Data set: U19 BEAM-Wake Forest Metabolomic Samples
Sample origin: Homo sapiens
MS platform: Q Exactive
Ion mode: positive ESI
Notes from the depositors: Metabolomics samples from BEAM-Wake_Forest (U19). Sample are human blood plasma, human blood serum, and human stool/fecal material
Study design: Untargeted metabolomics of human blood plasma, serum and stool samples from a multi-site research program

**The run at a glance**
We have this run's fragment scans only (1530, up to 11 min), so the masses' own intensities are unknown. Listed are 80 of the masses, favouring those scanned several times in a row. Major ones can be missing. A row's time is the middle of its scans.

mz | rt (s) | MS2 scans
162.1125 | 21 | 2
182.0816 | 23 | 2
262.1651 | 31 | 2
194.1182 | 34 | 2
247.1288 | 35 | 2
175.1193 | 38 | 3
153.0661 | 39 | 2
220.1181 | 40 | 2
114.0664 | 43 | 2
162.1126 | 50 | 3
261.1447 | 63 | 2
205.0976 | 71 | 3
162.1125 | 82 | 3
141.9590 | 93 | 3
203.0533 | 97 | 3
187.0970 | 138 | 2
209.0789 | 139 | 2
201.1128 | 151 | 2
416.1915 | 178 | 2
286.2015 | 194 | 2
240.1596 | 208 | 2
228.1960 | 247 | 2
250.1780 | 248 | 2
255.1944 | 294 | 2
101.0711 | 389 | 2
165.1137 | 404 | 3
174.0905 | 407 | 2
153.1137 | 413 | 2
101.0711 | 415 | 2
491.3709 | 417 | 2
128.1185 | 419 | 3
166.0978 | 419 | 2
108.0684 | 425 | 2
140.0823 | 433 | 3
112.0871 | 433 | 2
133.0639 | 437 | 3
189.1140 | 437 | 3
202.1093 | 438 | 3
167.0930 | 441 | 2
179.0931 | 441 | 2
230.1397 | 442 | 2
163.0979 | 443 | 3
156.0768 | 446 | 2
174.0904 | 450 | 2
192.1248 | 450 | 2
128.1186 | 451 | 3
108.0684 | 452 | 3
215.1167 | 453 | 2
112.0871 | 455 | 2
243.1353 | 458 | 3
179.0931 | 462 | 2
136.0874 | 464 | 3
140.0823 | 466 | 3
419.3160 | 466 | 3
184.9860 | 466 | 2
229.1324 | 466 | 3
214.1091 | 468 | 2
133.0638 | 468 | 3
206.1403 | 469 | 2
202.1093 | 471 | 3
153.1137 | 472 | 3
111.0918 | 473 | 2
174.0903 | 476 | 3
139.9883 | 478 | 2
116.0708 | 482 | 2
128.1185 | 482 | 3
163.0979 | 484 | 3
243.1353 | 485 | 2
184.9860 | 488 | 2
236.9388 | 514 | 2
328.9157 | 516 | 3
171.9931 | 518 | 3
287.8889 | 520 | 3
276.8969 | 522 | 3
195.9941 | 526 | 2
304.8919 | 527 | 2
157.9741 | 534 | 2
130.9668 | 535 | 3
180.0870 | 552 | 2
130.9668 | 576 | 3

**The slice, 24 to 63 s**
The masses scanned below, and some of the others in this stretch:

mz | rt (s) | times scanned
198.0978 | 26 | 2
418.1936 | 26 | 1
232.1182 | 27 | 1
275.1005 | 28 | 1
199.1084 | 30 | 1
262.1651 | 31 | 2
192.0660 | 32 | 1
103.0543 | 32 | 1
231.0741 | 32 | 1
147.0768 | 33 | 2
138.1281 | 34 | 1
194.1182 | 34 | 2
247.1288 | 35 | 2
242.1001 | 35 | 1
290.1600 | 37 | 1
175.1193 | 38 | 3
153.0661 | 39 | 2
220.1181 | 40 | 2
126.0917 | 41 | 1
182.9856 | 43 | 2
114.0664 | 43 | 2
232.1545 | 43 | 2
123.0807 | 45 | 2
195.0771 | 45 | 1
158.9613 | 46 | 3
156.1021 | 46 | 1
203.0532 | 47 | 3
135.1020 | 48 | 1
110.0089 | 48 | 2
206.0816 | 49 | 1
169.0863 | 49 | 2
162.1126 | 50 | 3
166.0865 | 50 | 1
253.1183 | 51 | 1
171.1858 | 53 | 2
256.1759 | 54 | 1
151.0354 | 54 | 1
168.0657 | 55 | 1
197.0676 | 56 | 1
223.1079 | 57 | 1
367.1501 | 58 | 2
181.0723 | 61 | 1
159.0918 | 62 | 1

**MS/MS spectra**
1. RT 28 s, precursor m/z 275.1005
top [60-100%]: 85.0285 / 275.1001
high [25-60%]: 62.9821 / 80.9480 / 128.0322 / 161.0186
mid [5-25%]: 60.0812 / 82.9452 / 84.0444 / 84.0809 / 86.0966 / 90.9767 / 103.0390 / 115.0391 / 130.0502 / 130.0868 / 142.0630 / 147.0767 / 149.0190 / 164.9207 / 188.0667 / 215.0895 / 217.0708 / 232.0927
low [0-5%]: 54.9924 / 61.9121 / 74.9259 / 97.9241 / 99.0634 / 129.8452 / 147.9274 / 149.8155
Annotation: Likely formula C12H16N2O4 ([M+Na]+, ion C12H16N2NaO4+). (p = 0.98). Likely class: Carboxylic acids and derivatives.
Structure candidates for C12H16N2O4 [M+Na]+, most likely first:
  0.05 H-Phe-Ser-OH, NC(Cc1ccccc1)C(=O)NC(CO)C(=O)O
  0.05 Ser-phe, NC(CO)C(=O)NC(Cc1ccccc1)C(=O)O
  0.90 not listed
Assigned peaks:
  60.0812 C3H10N+
  84.0444 C4H6NO+
  84.0809 C5H10N+
  85.0285 C4H5O2+
  86.0966 C5H12N+
  103.0390 C4H7O3+
  115.0391 C5H7O3+
  128.0322 C3H7NNaO3+
  130.0502 C5H8NO3+
  130.0868 C6H12NO2+
  142.0630 C8H9NNa+
  147.0767 C5H11N2O3+
  217.0708 C10H12NNaO3+•
  275.1001 C12H16N2NaO4+ (precursor)

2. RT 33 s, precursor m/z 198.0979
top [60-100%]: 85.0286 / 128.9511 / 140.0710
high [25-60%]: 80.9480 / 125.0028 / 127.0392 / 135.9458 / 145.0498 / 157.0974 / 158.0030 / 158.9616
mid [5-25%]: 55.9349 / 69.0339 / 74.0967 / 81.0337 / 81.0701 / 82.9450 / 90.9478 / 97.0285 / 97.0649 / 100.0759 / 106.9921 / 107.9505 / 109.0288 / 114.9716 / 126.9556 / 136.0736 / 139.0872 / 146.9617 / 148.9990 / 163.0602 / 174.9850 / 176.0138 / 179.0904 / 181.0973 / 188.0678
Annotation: Ion formula probably C6H16NO6+. Much of the strong signal is not assigned to this ion.

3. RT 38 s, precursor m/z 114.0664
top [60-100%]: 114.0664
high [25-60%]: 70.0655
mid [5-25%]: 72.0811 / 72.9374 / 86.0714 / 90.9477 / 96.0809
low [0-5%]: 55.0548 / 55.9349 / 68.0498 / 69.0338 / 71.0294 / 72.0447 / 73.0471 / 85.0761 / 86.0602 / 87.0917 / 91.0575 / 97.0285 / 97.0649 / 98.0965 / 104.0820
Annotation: The ion is C4H8N3O+.

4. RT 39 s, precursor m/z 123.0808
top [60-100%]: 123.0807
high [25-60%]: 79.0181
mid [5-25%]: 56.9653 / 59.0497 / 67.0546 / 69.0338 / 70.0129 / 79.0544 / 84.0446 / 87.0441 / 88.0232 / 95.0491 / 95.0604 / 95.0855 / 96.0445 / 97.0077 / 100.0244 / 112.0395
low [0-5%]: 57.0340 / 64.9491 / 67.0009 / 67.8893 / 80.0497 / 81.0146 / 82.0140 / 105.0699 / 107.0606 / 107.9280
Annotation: Likely formula C8H10O ([M+H]+, ion C8H11O+).

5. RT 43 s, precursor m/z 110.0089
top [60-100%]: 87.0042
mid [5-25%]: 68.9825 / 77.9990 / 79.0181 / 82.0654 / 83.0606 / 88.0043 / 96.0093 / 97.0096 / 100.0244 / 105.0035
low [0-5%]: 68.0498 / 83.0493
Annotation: Probably not a sample metabolite as such: magnesium adduct ion, MgC3H4NO2+. (p = 0.94)

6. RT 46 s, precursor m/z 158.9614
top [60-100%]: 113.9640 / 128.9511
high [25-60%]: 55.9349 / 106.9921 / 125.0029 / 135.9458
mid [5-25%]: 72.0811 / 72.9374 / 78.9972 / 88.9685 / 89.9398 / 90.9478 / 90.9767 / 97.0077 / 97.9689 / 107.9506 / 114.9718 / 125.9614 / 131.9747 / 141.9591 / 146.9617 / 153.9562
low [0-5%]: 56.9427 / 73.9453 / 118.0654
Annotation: Reads as salt cluster ion. (p = 0.80)

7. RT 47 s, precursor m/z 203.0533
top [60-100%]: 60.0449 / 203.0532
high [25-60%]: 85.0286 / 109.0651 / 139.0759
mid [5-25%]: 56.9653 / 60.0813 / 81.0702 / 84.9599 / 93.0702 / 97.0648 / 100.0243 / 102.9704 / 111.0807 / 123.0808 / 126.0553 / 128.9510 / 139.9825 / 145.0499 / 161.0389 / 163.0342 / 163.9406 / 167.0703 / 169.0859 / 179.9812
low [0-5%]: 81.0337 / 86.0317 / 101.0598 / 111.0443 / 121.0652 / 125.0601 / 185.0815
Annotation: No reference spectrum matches. No confident formula. Low-mass fragments fit 126.0553 C6H8NO2+, 97.0648 C6H9O+, 85.0286 C4H5O2+, 60.0449 C2H6NO+.

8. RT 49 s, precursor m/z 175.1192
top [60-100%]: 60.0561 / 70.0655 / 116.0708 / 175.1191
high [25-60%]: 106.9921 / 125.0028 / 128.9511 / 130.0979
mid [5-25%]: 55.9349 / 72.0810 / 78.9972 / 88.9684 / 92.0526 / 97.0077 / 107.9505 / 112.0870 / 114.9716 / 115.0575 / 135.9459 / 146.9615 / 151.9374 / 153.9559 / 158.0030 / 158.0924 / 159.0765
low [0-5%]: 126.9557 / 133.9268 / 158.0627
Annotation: Likely Arginine, NC(N)=NCCCC(N)C(=O)O (C6H14N4O2, [M+H]+). (p = 0.81).
Structure candidates for C6H14N4O2 [M+H]+, most likely first:
  0.81 Arginine, NC(N)=NCCCC(N)C(=O)O
  0.19 not listed
Assigned peaks:
  70.0655 C4H8N+
  72.0810 C4H10N+
  112.0870 C5H10N3+ (loss of CH5NO2)
  116.0708 C5H10NO2+ (loss of CH5N3)
  130.0979 C5H12N3O+ (loss of CH3NO)
  158.0924 C6H12N3O2+ (loss of NH3)
  175.1191 C6H15N4O2+ (precursor)

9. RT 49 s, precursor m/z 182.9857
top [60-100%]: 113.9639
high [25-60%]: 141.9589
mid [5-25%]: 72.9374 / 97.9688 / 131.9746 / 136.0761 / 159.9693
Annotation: Reads as inorganic or metal-containing ion. (p = 0.80)

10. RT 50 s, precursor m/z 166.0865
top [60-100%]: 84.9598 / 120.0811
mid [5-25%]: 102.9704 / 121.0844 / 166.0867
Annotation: Likely Phenylalanine, NC(Cc1ccccc1)C(=O)O (C9H11NO2, [M+H]+). (p = 0.84).
Structure candidates for C9H11NO2 [M+H]+, most likely first:
  0.84 Phenylalanine, NC(Cc1ccccc1)C(=O)O
  0.16 not listed
Assigned peaks:
  120.0811 C8H10N+ phenylalanine immonium
  166.0867 C9H12NO2+ (precursor)

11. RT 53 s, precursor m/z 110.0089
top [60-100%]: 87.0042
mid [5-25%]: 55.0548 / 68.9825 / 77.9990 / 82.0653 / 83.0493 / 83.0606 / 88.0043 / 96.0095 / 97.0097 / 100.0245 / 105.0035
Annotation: Probably not a sample metabolite as such: magnesium adduct ion, MgC3H4NO2+. (p = 0.94)

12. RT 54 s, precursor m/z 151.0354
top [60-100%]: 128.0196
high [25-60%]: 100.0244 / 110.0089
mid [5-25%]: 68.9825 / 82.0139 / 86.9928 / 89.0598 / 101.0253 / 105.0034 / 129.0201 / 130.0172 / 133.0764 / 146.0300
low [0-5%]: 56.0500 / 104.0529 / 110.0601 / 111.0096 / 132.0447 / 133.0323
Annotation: Probably not a sample metabolite as such: magnesium adduct ion, MgC5H7N2O2+. (p = 0.79)

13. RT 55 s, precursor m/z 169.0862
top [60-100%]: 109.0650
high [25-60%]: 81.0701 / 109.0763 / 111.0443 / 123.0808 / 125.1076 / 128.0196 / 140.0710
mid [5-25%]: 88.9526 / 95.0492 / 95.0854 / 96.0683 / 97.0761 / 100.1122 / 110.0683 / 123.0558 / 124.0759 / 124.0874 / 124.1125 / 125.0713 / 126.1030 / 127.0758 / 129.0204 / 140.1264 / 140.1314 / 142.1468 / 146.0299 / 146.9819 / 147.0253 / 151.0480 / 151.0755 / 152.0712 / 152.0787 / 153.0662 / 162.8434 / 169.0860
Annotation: Likely formula C9H12O3 ([M+H]+, ion C9H13O3+).

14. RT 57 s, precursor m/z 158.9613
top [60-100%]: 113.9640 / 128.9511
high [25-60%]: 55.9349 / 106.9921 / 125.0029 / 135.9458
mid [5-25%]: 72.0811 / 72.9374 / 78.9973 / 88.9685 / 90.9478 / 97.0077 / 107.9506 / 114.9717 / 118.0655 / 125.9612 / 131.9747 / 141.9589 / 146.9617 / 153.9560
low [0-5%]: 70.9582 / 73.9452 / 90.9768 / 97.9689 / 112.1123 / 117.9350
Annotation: Reads as salt cluster ion. (p = 0.80)

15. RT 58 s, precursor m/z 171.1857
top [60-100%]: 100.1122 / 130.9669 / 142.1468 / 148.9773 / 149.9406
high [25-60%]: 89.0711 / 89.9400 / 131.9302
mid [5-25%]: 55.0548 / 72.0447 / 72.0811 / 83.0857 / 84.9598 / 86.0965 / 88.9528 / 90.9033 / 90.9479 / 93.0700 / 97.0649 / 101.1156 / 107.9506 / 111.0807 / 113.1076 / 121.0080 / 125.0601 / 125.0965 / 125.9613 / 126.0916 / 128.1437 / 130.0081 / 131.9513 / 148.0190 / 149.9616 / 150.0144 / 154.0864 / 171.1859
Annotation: Ion formula probably C10H23N2+. A better scan would help confirm this. Much of the strong signal is not assigned to this ion.

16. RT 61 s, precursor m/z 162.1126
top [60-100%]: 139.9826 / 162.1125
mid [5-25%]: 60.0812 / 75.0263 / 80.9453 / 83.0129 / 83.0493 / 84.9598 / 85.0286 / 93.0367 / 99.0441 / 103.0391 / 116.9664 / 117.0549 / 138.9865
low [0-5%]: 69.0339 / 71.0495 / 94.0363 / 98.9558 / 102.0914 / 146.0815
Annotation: The ion is C7H16NO3+.

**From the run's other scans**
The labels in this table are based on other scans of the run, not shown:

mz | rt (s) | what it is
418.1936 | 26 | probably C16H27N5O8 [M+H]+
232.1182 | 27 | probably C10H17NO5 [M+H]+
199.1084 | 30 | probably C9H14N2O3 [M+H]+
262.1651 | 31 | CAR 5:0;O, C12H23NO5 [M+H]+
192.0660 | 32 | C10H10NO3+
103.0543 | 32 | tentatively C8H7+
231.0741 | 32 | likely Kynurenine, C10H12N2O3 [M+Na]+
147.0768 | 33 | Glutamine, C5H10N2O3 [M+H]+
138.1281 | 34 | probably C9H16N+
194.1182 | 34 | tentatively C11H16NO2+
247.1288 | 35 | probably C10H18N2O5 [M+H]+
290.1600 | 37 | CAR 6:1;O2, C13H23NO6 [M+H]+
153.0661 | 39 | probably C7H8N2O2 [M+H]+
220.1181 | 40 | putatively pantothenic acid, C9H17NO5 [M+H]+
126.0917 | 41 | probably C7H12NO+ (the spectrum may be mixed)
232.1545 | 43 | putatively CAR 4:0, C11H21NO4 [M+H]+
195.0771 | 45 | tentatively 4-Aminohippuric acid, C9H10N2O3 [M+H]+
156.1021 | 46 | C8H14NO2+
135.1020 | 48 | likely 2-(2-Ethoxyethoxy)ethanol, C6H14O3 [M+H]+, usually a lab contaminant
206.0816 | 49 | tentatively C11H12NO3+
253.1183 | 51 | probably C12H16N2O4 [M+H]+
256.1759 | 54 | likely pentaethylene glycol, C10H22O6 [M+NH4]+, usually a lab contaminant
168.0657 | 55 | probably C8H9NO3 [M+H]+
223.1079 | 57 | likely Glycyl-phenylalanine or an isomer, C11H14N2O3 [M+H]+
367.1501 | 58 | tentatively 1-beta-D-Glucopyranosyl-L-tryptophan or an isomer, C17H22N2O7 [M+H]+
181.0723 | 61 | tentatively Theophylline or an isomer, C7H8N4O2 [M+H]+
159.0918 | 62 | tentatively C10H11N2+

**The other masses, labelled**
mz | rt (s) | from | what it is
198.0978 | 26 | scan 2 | tentatively C6H16NO6+ (the spectrum may be mixed)
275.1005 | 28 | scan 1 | probably C12H16N2O4 [M+Na]+
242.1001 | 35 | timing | probably [M+Na]+ of the molecule that gives 220.1181 (putatively pantothenic acid)
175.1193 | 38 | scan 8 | likely Arginine, C6H14N4O2 [M+H]+
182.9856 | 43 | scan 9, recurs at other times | probably an inorganic or metal-containing ion (perhaps background, or a peak's tail)
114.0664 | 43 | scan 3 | probably C4H8N3O+
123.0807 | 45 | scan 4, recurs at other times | probably C8H10O [M+H]+ (perhaps background, or a peak's tail)
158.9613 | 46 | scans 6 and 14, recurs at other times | probably a salt cluster ion (perhaps background, or a peak's tail)
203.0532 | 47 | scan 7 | unknown
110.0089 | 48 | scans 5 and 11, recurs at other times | probably a magnesium adduct ion (perhaps background, or a peak's tail)
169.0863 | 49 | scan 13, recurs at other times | probably C9H12O3 [M+H]+ (perhaps background, or a peak's tail)
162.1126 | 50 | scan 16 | probably C7H16NO3+
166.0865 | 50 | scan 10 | likely Phenylalanine, C9H11NO2 [M+H]+
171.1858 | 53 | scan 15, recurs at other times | tentatively C10H23N2+ (the spectrum may be mixed) (perhaps background, or a peak's tail)
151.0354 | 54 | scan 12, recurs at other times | probably a magnesium adduct ion (perhaps background, or a peak's tail)
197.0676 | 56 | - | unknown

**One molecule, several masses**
- At 40 s, 2 masses probably come from one molecule, putatively pantothenic acid (C9H17NO5): 220.1181 [M+H]+ and 242.1001 [M+Na]+.